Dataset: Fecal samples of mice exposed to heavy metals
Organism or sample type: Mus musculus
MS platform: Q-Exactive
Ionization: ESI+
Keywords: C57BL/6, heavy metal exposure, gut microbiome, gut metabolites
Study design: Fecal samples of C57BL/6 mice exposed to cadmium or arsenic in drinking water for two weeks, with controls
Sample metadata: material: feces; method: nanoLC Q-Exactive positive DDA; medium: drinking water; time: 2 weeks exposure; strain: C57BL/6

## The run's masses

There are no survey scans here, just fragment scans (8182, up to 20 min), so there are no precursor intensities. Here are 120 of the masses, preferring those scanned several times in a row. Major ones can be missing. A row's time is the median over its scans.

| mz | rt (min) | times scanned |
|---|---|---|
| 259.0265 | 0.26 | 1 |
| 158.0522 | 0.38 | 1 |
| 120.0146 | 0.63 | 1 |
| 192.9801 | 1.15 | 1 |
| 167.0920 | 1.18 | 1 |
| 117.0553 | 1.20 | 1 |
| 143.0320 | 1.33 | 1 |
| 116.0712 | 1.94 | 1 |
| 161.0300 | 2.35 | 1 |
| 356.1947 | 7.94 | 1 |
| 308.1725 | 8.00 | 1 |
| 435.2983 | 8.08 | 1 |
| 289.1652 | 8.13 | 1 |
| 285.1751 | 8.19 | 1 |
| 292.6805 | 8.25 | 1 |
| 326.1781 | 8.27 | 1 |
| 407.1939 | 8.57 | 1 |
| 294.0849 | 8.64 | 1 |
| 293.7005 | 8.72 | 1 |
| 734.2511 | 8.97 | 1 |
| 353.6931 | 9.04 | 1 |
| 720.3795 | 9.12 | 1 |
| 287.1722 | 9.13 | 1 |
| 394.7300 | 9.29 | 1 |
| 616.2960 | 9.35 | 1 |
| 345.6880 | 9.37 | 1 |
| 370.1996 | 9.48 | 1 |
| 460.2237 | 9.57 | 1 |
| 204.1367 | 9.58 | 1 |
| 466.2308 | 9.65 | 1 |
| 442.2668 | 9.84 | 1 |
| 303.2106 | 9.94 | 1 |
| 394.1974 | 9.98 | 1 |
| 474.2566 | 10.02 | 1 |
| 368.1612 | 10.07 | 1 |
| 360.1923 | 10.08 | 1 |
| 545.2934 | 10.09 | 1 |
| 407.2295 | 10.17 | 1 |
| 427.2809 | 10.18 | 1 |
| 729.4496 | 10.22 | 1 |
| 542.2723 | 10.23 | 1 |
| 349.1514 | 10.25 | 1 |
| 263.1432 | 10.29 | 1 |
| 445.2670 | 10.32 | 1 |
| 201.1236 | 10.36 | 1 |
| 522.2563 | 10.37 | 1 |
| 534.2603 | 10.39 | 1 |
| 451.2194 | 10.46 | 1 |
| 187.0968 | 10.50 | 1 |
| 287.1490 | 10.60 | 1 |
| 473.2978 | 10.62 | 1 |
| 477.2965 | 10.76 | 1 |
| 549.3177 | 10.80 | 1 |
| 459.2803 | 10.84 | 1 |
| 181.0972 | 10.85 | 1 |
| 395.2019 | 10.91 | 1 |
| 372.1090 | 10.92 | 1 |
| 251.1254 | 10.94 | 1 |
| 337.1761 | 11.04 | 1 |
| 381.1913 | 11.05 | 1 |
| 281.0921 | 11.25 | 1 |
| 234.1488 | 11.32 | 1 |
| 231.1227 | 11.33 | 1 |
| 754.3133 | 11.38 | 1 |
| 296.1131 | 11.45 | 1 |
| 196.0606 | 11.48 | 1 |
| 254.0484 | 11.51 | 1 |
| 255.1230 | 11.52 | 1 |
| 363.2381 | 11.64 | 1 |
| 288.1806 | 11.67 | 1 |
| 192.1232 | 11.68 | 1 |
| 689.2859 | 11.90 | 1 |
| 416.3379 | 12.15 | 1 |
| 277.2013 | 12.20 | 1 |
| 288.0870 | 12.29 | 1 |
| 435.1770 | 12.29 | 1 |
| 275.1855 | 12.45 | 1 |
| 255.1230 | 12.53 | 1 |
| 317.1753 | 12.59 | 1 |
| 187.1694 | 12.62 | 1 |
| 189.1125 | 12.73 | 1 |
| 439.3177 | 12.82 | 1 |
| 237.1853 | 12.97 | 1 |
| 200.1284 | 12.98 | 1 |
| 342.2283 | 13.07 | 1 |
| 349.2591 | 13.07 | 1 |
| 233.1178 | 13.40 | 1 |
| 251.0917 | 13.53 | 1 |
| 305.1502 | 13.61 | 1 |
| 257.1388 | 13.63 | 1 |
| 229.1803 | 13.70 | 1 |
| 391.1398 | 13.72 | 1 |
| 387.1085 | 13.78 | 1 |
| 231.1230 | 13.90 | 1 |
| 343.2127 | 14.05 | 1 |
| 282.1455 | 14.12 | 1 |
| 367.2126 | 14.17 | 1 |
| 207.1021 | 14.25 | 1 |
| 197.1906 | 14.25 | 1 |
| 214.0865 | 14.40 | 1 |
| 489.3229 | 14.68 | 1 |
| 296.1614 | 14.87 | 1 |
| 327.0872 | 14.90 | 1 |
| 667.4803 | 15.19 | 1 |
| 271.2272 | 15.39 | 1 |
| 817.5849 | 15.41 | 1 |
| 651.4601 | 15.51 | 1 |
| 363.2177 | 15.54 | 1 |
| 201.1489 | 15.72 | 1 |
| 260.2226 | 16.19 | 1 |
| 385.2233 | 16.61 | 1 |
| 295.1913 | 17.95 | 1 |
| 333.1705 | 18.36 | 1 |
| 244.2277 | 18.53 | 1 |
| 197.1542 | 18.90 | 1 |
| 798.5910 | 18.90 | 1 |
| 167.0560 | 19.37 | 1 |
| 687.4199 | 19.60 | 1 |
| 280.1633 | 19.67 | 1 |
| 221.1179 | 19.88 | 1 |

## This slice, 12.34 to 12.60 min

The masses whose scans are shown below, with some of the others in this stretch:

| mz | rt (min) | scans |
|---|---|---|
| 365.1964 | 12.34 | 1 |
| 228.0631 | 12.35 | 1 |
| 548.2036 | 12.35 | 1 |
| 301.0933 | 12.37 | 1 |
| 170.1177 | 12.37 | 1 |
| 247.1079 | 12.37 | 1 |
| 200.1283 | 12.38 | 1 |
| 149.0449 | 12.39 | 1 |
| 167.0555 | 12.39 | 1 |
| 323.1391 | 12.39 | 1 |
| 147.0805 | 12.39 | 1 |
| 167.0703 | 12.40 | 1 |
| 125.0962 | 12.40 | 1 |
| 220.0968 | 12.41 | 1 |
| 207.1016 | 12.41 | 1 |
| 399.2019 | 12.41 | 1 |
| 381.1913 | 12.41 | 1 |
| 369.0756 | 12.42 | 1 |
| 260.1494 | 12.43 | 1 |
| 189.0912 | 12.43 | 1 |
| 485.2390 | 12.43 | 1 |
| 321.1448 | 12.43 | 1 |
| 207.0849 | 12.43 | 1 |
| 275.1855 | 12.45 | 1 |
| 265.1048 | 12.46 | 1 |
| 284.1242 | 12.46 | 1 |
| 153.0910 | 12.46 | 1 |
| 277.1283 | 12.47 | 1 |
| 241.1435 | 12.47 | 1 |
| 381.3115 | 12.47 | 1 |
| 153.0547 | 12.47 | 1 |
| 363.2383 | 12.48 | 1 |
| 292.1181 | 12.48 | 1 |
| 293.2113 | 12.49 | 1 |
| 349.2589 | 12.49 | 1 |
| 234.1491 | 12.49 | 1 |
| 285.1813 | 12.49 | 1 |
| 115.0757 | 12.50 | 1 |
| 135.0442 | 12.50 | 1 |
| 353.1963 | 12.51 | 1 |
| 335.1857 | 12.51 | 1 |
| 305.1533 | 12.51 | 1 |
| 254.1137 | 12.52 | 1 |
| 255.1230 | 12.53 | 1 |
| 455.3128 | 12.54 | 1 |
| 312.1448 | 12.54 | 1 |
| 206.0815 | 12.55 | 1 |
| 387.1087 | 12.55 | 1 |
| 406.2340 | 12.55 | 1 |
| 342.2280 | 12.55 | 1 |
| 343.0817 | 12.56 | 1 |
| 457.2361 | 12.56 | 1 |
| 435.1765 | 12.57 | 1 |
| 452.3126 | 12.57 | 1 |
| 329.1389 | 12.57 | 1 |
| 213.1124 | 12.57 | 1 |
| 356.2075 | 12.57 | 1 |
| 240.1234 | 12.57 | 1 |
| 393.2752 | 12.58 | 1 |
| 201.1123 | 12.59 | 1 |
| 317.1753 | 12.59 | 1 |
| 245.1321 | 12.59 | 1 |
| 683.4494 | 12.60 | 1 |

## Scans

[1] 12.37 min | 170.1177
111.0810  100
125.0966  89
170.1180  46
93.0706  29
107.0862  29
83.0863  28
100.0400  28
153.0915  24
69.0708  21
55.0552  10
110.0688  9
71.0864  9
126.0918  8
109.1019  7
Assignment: Ion formula C9H16NO2+; adduct and structure open.
Assigned peaks: m/z 55.0552 C4H7+; m/z 69.0708 C5H9+; m/z 71.0864 C5H11+ loss of C4H5NO2; m/z 83.0863 C6H11+ loss of C3H5NO2; m/z 93.0706 C7H9+ loss of C2H7NO2; m/z 100.0400 C4H6NO2+ loss of C5H10; m/z 107.0862 C8H11+ loss of CH5NO2; m/z 109.1019 C8H13+ loss of CH3NO2; m/z 111.0810 C7H11O+ loss of C2H5NO; m/z 125.0966 C8H13O+ loss of CH3NO; m/z 126.0918 C7H12NO+ loss of C2H4O; m/z 153.0915 C9H13O2+ loss of NH3; m/z 170.1180 precursor

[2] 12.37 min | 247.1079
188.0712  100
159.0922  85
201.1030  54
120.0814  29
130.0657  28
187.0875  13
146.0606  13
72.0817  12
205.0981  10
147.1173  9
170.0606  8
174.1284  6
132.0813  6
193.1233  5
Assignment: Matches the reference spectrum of N-Acetyltryptophan. Formula C13H14N2O3, ion [M+H]+, structure CC(O)=NC(Cc1c[nH]c2ccccc12)C(=O)O. Compound class: Organic acids and derivatives / Carboxylic acids and derivatives.
Assigned peaks: m/z 130.0657 C9H8N+ indolylmethyl (quinolinium); m/z 132.0813 C9H10N+ (*Cc1c[nH]c2ccccc12); m/z 146.0606 C9H8NO+; m/z 159.0922 C10H11N2+ tryptophan immonium; m/z 170.0606 C11H8NO+ loss of C2H7NO2; m/z 187.0875 C11H11N2O+ loss of C2H4O2; m/z 188.0712 C11H10NO2+ (*C(Cc1c[nH]c2ccccc12)C(=O)O); m/z 201.1030 C12H13N2O+ loss of CH2O2; m/z 205.0981 C11H13N2O2+ loss of C2H2O

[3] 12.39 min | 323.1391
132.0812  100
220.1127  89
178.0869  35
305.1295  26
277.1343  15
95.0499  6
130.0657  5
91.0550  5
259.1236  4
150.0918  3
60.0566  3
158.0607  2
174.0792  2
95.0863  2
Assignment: Ion C19H19N2O3+, likely [M+H]+ of C19H18N2O3; structure open.
Possible structures for C19H18N2O3 [M+H]+ (probability): O=C(CNC(Cc1ccccc1)C(=O)O)c1c[nH]c2ccccc12 (in silico) 0.19; other 0.81
Assigned peaks: m/z 91.0550 C7H7+; m/z 95.0499 C6H7O+; m/z 130.0657 C9H8N+; m/z 132.0812 C9H10N+; m/z 178.0869 C10H12NO2+; m/z 220.1127 C16H14N+; m/z 277.1343 C18H17N2O+ loss of CH2O2; m/z 305.1295 C19H17N2O2+ loss of H2O

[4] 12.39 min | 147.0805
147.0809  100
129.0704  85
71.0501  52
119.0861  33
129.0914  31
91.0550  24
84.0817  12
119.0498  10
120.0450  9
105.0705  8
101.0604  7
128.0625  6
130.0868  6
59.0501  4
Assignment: Formula only (level 4): ion C10H11O+; adduct uncertain.
Assigned peaks: m/z 59.0501 C3H7O+ loss of C7H4; m/z 71.0501 C4H7O+ loss of C6H4; m/z 91.0550 C7H7+ loss of C3H4O; m/z 105.0705 C8H9+ loss of C2H2O; m/z 119.0498 C8H7O+ loss of C2H4; m/z 119.0861 C9H11+ loss of CO; m/z 129.0704 C10H9+ loss of H2O; m/z 147.0809 precursor

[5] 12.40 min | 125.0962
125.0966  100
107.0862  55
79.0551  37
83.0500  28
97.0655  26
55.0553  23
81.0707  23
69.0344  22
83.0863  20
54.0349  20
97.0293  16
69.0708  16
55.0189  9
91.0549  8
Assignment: Ion formula C8H13O+; adduct and structure open.
Assigned peaks: m/z 55.0189 C3H3O+ loss of C5H10; m/z 55.0553 C4H7+ loss of C4H6O; m/z 69.0344 C4H5O+ loss of C4H8; m/z 69.0708 C5H9+ loss of C3H4O; m/z 79.0551 C6H7+ loss of C2H6O; m/z 81.0707 C6H9+ loss of C2H4O; m/z 83.0500 C5H7O+ loss of C3H6; m/z 83.0863 C6H11+ loss of C2H2O; m/z 91.0549 C7H7+; m/z 97.0655 C6H9O+ loss of C2H4; m/z 107.0862 C8H11+ loss of H2O; m/z 125.0966 precursor

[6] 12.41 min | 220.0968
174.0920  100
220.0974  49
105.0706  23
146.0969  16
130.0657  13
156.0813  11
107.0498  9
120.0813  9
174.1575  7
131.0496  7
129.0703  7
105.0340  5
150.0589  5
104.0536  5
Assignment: Ion formula C12H14NO3+; adduct and structure open.
Assigned peaks: m/z 105.0340 C7H5O+; m/z 105.0706 C8H9+; m/z 107.0498 C7H7O+; m/z 120.0813 C8H10N+; m/z 129.0703 C10H9+ loss of C2H5NO3; m/z 130.0657 C9H8N+ loss of C3H6O3; m/z 131.0496 C9H7O+ loss of C3H7NO2; m/z 146.0969 C10H12N+ loss of C2H2O3; m/z 156.0813 C11H10N+ loss of CH2O2 + H2O; m/z 174.0920 C11H12NO+ loss of CH2O2; m/z 220.0974 precursor

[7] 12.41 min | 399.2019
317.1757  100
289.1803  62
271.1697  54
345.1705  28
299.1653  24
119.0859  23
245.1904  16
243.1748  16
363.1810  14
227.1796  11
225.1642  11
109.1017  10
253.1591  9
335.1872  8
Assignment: Ion C20H31O8+, likely [M+H]+ of C20H30O8; structure open.
Assigned peaks: m/z 109.1017 C8H13+; m/z 119.0859 C9H11+; m/z 225.1642 C17H21+; m/z 243.1748 C17H23O+; m/z 245.1904 C17H25O+; m/z 253.1591 C18H21O+; m/z 271.1697 C18H23O2+; m/z 289.1803 C18H25O3+; m/z 299.1653 C19H23O3+; m/z 317.1757 C19H25O4+; m/z 335.1872 C19H27O5+ loss of CH2O2 + H2O; m/z 345.1705 C20H25O5+ loss of 3 H2O; m/z 363.1810 C20H27O6+ loss of 2 H2O

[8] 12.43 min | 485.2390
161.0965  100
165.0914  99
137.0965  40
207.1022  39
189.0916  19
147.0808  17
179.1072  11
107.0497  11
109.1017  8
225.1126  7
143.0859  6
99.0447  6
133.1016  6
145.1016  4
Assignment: Ion formula C24H37O10+; adduct and structure open.
Assigned peaks: m/z 99.0447 C5H7O2+; m/z 107.0497 C7H7O+; m/z 109.1017 C8H13+; m/z 133.1016 C10H13+; m/z 137.0965 C9H13O+; m/z 143.0859 C11H11+; m/z 147.0808 C10H11O+; m/z 161.0965 C11H13O+; m/z 165.0914 C10H13O2+; m/z 179.1072 C11H15O2+; m/z 189.0916 C12H13O2+; m/z 207.1022 C12H15O3+; m/z 225.1126 C12H17O4+

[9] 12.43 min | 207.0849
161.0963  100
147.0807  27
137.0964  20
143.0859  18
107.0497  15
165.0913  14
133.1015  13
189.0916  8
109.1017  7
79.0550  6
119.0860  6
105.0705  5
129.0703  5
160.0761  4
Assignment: Formula candidates: C12H15OS+, score 0.72. If C12H15OS+: fragments: 161.0963 C11H13O+, 147.0807 C10H11O+, 143.0859 C11H11+, 137.0964 C9H13O+, 133.1015 C10H13+, 129.0703 C10H9+, 119.0860 C9H11+, 109.1017 C8H13+, 107.0497 C7H7O+, 105.0705 C8H9+, 79.0550 C6H7+. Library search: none.

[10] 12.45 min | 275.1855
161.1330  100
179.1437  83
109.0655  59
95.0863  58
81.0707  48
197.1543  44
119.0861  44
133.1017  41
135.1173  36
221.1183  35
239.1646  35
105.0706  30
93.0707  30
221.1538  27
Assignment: Precursor loses 2 H2O to 239.1646, 3 H2O to 221.1538. Low-mass fragments fit 105.0706 C8H9+, 95.0863 C7H11+, 93.0707 C7H9+, 81.0707 C6H9+. No confident formula. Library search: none.

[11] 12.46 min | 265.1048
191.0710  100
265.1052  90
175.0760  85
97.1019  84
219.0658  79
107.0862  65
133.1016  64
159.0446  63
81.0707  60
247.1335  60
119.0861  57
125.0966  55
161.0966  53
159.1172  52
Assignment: Ion formula C12H18NaO5+; adduct and structure open. This ion alone may not settle the call.
Assigned peaks: m/z 81.0707 C6H9+; m/z 97.1019 C7H13+; m/z 107.0862 C8H11+; m/z 119.0861 C9H11+; m/z 125.0966 C8H13O+; m/z 133.1016 C10H13+; m/z 159.0446 C10H7O2+; m/z 161.0966 C11H13O+; m/z 175.0760 C11H11O2+; m/z 191.0710 C11H11O3+; m/z 265.1052 precursor

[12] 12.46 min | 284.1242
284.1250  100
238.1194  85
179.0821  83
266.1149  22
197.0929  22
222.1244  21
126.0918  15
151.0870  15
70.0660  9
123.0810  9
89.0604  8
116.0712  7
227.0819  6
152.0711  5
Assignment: Ion C12H18N3O5+, likely [M+H]+ of C12H17N3O5; structure open.
Assigned peaks: m/z 70.0660 C4H8N+; m/z 89.0604 C4H9O2+; m/z 116.0712 C5H10NO2+; m/z 123.0810 C8H11O+; m/z 126.0918 C7H12NO+; m/z 151.0870 C8H11N2O+; m/z 152.0711 C8H10NO2+; m/z 179.0821 C9H11N2O2+; m/z 197.0929 C9H13N2O3+ loss of C3H5NO2; m/z 222.1244 C11H16N3O2+ loss of CH2O3; m/z 238.1194 C11H16N3O3+ loss of CH2O2; m/z 266.1149 C12H16N3O4+ loss of H2O; m/z 284.1250 precursor

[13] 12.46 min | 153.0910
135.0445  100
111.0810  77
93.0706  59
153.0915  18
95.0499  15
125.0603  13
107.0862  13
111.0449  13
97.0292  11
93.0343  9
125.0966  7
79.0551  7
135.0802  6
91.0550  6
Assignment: Ion formula C9H13O2+; adduct and structure open.
Assigned peaks: m/z 79.0551 C6H7+ loss of C3H6O2; m/z 91.0550 C7H7+ loss of C2H6O2; m/z 93.0343 C6H5O+ loss of C3H8O; m/z 93.0706 C7H9+ loss of C2H4O2; m/z 95.0499 C6H7O+ loss of C3H6O; m/z 97.0292 C5H5O2+ loss of C4H8; m/z 107.0862 C8H11+ loss of CH2O2; m/z 111.0449 C6H7O2+ loss of C3H6; m/z 111.0810 C7H11O+ loss of C2H2O; m/z 125.0603 C7H9O2+ loss of C2H4; m/z 125.0966 C8H13O+ loss of CO; m/z 135.0802 C9H11O+ loss of H2O; m/z 153.0915 precursor

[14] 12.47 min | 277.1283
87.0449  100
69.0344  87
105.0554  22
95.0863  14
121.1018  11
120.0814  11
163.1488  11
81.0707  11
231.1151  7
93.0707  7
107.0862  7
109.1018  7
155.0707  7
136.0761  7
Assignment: Formula candidates: C12H21O7+, score 0.61. Top candidate: [M+H]+ of C12H20O7. If C12H21O7+: fragment formulas: 155.0707 C8H11O3+, 121.1018 C9H13+, 109.1018 C8H13+, 107.0862 C8H11+, 105.0554 C4H9O3+, 95.0863 C7H11+, 93.0707 C7H9+, 87.0449 C4H7O2+, 81.0707 C6H9+, 69.0344 C4H5O+. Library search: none.

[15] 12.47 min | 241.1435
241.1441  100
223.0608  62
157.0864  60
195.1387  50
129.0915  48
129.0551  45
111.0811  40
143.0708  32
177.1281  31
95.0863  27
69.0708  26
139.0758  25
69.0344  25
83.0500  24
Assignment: Ion C13H21O4+, likely [M+H]+ of C13H20O4; structure open.
Assigned peaks: m/z 69.0344 C4H5O+; m/z 69.0708 C5H9+; m/z 83.0500 C5H7O+; m/z 95.0863 C7H11+; m/z 111.0811 C7H11O+; m/z 129.0551 C6H9O3+; m/z 129.0915 C7H13O2+; m/z 139.0758 C8H11O2+; m/z 143.0708 C7H11O3+ loss of C6H10O; m/z 157.0864 C8H13O3+ loss of C5H8O; m/z 177.1281 C12H17O+ loss of CH2O2 + H2O; m/z 195.1387 C12H19O2+ loss of CH2O2; m/z 241.1441 precursor

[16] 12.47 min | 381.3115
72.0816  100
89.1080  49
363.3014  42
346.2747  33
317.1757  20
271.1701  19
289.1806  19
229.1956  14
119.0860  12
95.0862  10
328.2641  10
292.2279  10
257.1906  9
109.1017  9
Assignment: Ion C22H41N2O3+, likely [M+H]+ of C22H40N2O3; structure open.
Possible structures for C22H40N2O3 [M+H]+ (probability): CCCCCC(O)C=CC1CCC(=O)C1CCCCC(=O)NCCCCN (in silico) 0.11; other 0.89
Assigned peaks: m/z 72.0816 C4H10N+; m/z 89.1080 C4H13N2+; m/z 95.0862 C7H11+; m/z 109.1017 C8H13+; m/z 119.0860 C9H11+; m/z 292.2279 C18H30NO2+ loss of C4H11NO; m/z 328.2641 C22H34NO+ loss of 2 H2O + NH3; m/z 346.2747 C22H36NO2+ loss of H2O + NH3; m/z 363.3014 C22H39N2O2+ loss of H2O

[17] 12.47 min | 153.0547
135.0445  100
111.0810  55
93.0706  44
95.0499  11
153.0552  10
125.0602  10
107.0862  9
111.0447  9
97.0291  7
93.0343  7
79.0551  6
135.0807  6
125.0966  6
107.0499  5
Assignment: Ion formula C8H9O3+; adduct and structure open.
Assigned peaks: m/z 79.0551 C6H7+ loss of C2H2O3; m/z 93.0343 C6H5O+ loss of C2H4O2; m/z 95.0499 C6H7O+ loss of C2H2O2; m/z 97.0291 C5H5O2+ loss of C3H4O; m/z 107.0499 C7H7O+ loss of CH2O2; m/z 111.0447 C6H7O2+ loss of C2H2O; m/z 125.0602 C7H9O2+ loss of CO; m/z 135.0445 C8H7O2+ loss of H2O; m/z 153.0552 precursor

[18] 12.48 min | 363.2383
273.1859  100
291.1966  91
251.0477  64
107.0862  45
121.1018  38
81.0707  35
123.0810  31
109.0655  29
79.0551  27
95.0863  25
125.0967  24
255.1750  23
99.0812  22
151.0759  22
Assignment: Low-mass fragments fit 125.0967 C8H13O+, 123.0810 C8H11O+, 121.1018 C9H13+, 109.0655 C7H9O+, 107.0862 C8H11+, 99.0812 C6H11O+, 95.0863 C7H11+, 81.0707 C6H9+, 79.0551 C6H7+. No confident formula. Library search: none.

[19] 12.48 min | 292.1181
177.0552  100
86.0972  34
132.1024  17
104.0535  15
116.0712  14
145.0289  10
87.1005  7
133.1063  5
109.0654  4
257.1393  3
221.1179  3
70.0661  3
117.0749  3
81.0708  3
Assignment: Ion C15H18NO5+, likely [M+H]+ of C15H17NO5; structure open.
Possible structures for C15H17NO5 [M+H]+ (probability): COc1cc(C=CC(=O)N2CCCC2C(=O)O)ccc1O 0.31; other 0.69
Assigned peaks: m/z 86.0972 C5H12N+; m/z 109.0654 C7H9O+; m/z 116.0712 C5H10NO2+; m/z 145.0289 C9H5O2+; m/z 177.0552 C10H9O3+

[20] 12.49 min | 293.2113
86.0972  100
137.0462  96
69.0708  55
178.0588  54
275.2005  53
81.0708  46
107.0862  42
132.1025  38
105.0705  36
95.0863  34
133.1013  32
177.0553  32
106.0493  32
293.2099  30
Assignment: Precursor loses H2O to 275.2005. Low-mass fragments fit 133.1013 C10H13+, 107.0862 C8H11+, 105.0705 C8H9+, 95.0863 C7H11+, 86.0972 C5H12N+, 81.0708 C6H9+, 69.0708 C5H9+. Commonly read as 86.0972 (leucine or isoleucine immonium), though other structures fit. No confident formula. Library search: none.

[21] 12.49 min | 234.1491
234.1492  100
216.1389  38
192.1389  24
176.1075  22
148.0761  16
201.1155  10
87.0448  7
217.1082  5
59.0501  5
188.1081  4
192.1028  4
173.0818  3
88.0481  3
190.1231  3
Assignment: Ion formula C14H20NO2+; adduct and structure open.
Assigned peaks: m/z 59.0501 C3H7O+; m/z 87.0448 C4H7O2+; m/z 148.0761 C9H10NO+ loss of C5H10O; m/z 176.1075 C11H14NO+ loss of C3H6O; m/z 188.1081 C12H14NO+ loss of C2H6O; m/z 190.1231 C12H16NO+ loss of C2H4O; m/z 192.1028 C11H14NO2+ loss of C3H6; m/z 192.1389 C12H18NO+ loss of C2H2O; m/z 201.1155 C13H15NO+•; m/z 216.1389 C14H18NO+ loss of H2O; m/z 234.1492 precursor

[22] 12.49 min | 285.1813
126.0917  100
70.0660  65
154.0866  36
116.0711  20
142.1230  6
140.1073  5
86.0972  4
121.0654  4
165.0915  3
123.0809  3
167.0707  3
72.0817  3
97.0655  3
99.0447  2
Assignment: Ion C14H25N2O4+, likely [M+H]+ of C14H24N2O4; structure open. Class: Carboxylic acids and derivatives.
Possible structures for C14H24N2O4 [M+H]+ (probability): CCC(=O)NC(C(=O)N1CCCC1C(=O)O)C(C)CC (in silico) 0.09; CCC(=O)NC(CC(C)C)C(=O)N1CCCC1C(=O)O (in silico) 0.04; other 0.87
Assigned peaks: m/z 70.0660 C4H8N+; m/z 116.0711 C5H10NO2+; m/z 126.0917 C7H12NO+; m/z 140.1073 C8H14NO+; m/z 142.1230 C8H16NO+; m/z 154.0866 C8H12NO2+

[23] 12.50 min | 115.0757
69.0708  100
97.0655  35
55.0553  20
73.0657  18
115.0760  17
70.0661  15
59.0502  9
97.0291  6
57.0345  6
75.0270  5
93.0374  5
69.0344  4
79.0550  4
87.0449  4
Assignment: Precursor loses H2O to 97.0655, C2H2O to 73.0657, CH2O2 to 69.0708, C2H4O2 to 55.0553. Low-mass fragments fit 97.0655 C6H9O+, 73.0657 C4H9O+, 70.0661 C4H8N+, 69.0708 C5H9+, 59.0502 C3H7O+, 57.0345 C3H5O+, 55.0553 C4H7+. Commonly read as 70.0661 (proline immonium), though other structures fit. No confident formula. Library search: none.

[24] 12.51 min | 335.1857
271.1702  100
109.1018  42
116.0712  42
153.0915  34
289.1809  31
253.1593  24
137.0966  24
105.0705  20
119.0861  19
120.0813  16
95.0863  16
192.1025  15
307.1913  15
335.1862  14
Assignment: Precursor loses CO to 307.1913, CH2O2 to 289.1809, CH2O2 + H2O to 271.1702. Low-mass fragments fit 120.0813 C8H10N+, 119.0861 C9H11+, 116.0712 C5H10NO2+, 109.1018 C8H13+, 105.0705 C8H9+, 95.0863 C7H11+. Commonly read as 120.0813 (phenylalanine immonium), though other structures fit. No confident formula. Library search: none.

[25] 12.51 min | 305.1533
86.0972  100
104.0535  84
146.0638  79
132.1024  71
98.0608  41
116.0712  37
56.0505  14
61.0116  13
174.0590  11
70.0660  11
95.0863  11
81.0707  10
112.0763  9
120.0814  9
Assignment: Tentatively N-acetyl-methionyl-leucine, CSCCC(NC(C)=O)C(=O)NC(CC(C)C)C(=O)O or a related isomer (C13H24N2O4S, [M+H]+). Class: Carboxylic acids and derivatives.
Possible structures for C13H24N2O4S [M+H]+ (probability): N-acetyl-methionyl-leucine, CSCCC(NC(C)=O)C(=O)NC(CC(C)C)C(=O)O 0.24; N-acetyl-methionyl-isoleucine, CCC(C)C(NC(=O)C(CCSC)NC(C)=O)C(=O)O 0.10; other 0.66
Assigned peaks: m/z 56.0505 C3H6N+; m/z 61.0116 C2H5S+; m/z 70.0660 C4H8N+; m/z 81.0707 C6H9+; m/z 86.0972 C5H12N+; m/z 95.0863 C7H11+; m/z 98.0608 C5H8NO+; m/z 104.0535 C4H10NS+; m/z 112.0763 C6H10NO+; m/z 116.0712 C5H10NO2+; m/z 120.0814 C8H10N+; m/z 132.1024 C6H14NO2+; m/z 146.0638 C6H12NOS+; m/z 174.0590 C7H12NO2S+

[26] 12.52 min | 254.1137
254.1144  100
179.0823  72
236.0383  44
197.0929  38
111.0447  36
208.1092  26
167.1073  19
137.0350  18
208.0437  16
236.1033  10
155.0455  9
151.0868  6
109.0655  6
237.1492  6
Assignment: Best ion formula, uncertain: C11H16N3O4+.
Assigned peaks: m/z 109.0655 C7H9O+; m/z 111.0447 C6H7O2+; m/z 137.0350 C6H5N2O2+; m/z 151.0868 C8H11N2O+; m/z 155.0455 C6H7N2O3+ loss of C5H9NO; m/z 167.1073 C10H15O2+ loss of CHN3O2; m/z 179.0823 C9H11N2O2+ loss of C2H5NO2; m/z 197.0929 C9H13N2O3+ loss of C2H3NO; m/z 208.1092 C10H14N3O2+ loss of CH2O2; m/z 236.1033 C11H14N3O3+ loss of H2O; m/z 254.1144 precursor

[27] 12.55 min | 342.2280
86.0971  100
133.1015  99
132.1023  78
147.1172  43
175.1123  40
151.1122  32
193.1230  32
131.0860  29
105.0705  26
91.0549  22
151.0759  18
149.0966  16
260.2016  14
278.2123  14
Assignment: Ion C18H32NO5+, likely [M+H]+ of C18H31NO5; structure open. Class: Carboxylic acids and derivatives.
Assigned peaks: m/z 86.0971 C5H12N+; m/z 91.0549 C7H7+; m/z 105.0705 C8H9+; m/z 131.0860 C10H11+; m/z 132.1023 C6H14NO2+; m/z 133.1015 C10H13+; m/z 147.1172 C11H15+; m/z 149.0966 C10H13O+; m/z 151.0759 C9H11O2+; m/z 151.1122 C10H15O+; m/z 175.1123 C12H15O+; m/z 193.1230 C12H17O2+; m/z 260.2016 C17H26NO+; m/z 278.2123 C17H28NO2+ loss of CH2O2 + H2O

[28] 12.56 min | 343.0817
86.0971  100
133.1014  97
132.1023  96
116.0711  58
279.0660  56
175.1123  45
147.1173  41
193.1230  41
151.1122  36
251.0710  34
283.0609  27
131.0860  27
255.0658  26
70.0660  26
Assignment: Precursor loses C2H4O2 to 283.0609, CH2O2 + H2O to 279.0660. Low-mass fragments fit 133.1014 C10H13+, 131.0860 C10H11+, 116.0711 C5H10NO2+, 86.0971 C5H12N+, 70.0660 C4H8N+. Commonly read as 86.0971 (leucine or isoleucine immonium), 70.0660 (proline immonium), though other structures fit. No confident formula. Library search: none.

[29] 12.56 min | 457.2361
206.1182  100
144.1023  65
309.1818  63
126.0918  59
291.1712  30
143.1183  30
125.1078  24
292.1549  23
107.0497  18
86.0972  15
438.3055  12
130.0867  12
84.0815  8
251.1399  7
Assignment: Best ion formula, uncertain: C25H33N2O6+.
Possible structures for C25H32N2O6 [M+H]+ (probability): O=C(O)CCCN(CCCNC(=O)CCc1ccc(O)cc1)C(=O)CCc1ccc(O)cc1 (in silico) 0.12; other 0.88
Assigned peaks: m/z 84.0815 C5H10N+; m/z 86.0972 C5H12N+; m/z 107.0497 C7H7O+; m/z 125.1078 C7H13N2+; m/z 126.0918 C7H12NO+; m/z 130.0867 C6H12NO2+; m/z 143.1183 C7H15N2O+; m/z 144.1023 C7H14NO2+; m/z 206.1182 C12H16NO2+; m/z 251.1399 C13H19N2O3+; m/z 291.1712 C16H23N2O3+; m/z 292.1549 C16H22NO4+; m/z 309.1818 C16H25N2O4+

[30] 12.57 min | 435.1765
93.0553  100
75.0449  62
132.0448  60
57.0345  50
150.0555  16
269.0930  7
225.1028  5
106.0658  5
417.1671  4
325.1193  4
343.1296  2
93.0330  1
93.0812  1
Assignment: Best ion formula, uncertain: C21H27N2O8+.
Possible structures for C21H26N2O8 [M+H]+ (probability): O=C(Nc1ccc(Cc2ccc(NC(=O)OCC(O)CO)cc2)cc1)OCC(O)CO (in silico) 0.18; other 0.82
Assigned peaks: m/z 57.0345 C3H5O+; m/z 75.0449 C3H7O2+; m/z 93.0553 C3H9O3+; m/z 106.0658 C7H8N+; m/z 132.0448 C8H6NO+; m/z 150.0555 C8H8NO2+; m/z 225.1028 C14H13N2O+; m/z 269.0930 C15H13N2O3+; m/z 417.1671 C21H25N2O7+ loss of H2O

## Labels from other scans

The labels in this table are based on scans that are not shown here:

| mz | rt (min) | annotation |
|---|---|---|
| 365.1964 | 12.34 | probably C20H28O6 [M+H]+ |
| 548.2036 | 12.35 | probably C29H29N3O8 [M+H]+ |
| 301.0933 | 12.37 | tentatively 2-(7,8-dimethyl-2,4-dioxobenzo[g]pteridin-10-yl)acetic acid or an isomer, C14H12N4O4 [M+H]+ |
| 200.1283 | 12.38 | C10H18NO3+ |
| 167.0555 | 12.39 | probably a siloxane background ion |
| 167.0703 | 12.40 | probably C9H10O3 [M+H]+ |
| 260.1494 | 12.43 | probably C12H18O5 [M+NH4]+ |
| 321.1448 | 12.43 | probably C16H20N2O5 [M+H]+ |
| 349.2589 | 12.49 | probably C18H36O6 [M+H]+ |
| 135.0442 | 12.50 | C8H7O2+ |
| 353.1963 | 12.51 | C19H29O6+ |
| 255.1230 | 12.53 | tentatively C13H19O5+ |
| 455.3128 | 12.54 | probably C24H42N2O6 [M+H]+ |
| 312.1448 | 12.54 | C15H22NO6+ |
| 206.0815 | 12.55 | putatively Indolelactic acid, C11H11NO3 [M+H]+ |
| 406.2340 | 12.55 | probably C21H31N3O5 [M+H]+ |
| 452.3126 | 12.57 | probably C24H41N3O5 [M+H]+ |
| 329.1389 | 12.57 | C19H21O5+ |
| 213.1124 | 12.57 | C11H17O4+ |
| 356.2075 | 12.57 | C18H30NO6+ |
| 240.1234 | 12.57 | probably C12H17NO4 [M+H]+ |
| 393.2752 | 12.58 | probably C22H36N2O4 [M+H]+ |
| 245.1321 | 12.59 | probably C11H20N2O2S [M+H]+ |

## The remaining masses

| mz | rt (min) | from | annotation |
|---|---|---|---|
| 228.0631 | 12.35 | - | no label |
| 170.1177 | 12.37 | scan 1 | C9H16NO2+ |
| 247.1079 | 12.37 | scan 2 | putatively N-Acetyltryptophan, C13H14N2O3 [M+H]+ |
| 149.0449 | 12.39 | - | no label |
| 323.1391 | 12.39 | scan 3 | probably C19H18N2O3 [M+H]+ |
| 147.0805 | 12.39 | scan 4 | C10H11O+ |
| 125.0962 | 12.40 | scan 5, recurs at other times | C8H13O+ (perhaps background, or a peak's tail) |
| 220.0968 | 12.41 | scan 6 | C12H14NO3+ |
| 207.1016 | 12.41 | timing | probably [M+H-2H2O]+ of the molecule that gives 260.1494 (C12H18O5) |
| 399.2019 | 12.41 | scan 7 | probably C20H30O8 [M+H]+ |
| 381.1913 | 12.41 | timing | probably [M+H-H2O]+ of the molecule that gives 399.2019 (C20H30O8) |
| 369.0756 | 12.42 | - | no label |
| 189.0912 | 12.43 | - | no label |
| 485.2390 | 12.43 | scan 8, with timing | probably [2M+H]+ of the molecule that gives 260.1494 (C12H18O5) |
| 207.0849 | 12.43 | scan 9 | no label |
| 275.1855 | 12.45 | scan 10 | no label |
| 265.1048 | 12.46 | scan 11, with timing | probably [M+Na]+ of the molecule that gives 260.1494 (C12H18O5) |
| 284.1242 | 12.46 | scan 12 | probably C12H17N3O5 [M+H]+ |
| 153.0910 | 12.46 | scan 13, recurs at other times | C9H13O2+ (perhaps background, or a peak's tail) |
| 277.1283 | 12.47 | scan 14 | no label |
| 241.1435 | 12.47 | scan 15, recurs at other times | probably C13H20O4 [M+H]+ (perhaps background, or a peak's tail) |
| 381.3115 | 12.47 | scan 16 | probably C22H40N2O3 [M+H]+ |
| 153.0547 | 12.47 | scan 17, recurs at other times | C8H9O3+ (perhaps background, or a peak's tail) |
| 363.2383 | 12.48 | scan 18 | no label |
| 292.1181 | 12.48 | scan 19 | probably C15H17NO5 [M+H]+ |
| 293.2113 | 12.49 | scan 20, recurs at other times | no label (perhaps background, or a peak's tail) |
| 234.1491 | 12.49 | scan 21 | C14H20NO2+ |
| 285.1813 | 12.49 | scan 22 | probably C14H24N2O4 [M+H]+ |
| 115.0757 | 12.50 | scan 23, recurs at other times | no label (perhaps background, or a peak's tail) |
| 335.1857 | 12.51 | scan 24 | no label |
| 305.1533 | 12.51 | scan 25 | tentatively N-acetyl-methionyl-leucine or an isomer, C13H24N2O4S [M+H]+ |
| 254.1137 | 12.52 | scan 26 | tentatively C11H16N3O4+ |
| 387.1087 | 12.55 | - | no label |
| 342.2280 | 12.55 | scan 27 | probably C18H31NO5 [M+H]+ |
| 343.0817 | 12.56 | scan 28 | no label |
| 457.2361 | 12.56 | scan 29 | tentatively C25H33N2O6+ |
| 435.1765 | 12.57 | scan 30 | tentatively C21H27N2O8+ |
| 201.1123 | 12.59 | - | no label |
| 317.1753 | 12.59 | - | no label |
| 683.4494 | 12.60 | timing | probably [2M+H]+ of the molecule that gives 342.2280 (C18H31NO5) |

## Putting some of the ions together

- At 12.41 min, 2 masses probably come from one molecule, C20H30O8: 399.2019 [M+H]+ and 381.1913 [M+H-H2O]+.
- At 12.43 min, 4 masses probably come from one molecule, C12H18O5: 260.1494 [M+NH4]+, 265.1048 [M+Na]+, 207.1016 [M+H-2H2O]+ and 485.2390 [2M+H]+.
- At 12.55 min, 2 masses probably come from one molecule, C18H31NO5: 342.2280 [M+H]+ and 683.4494 [2M+H]+.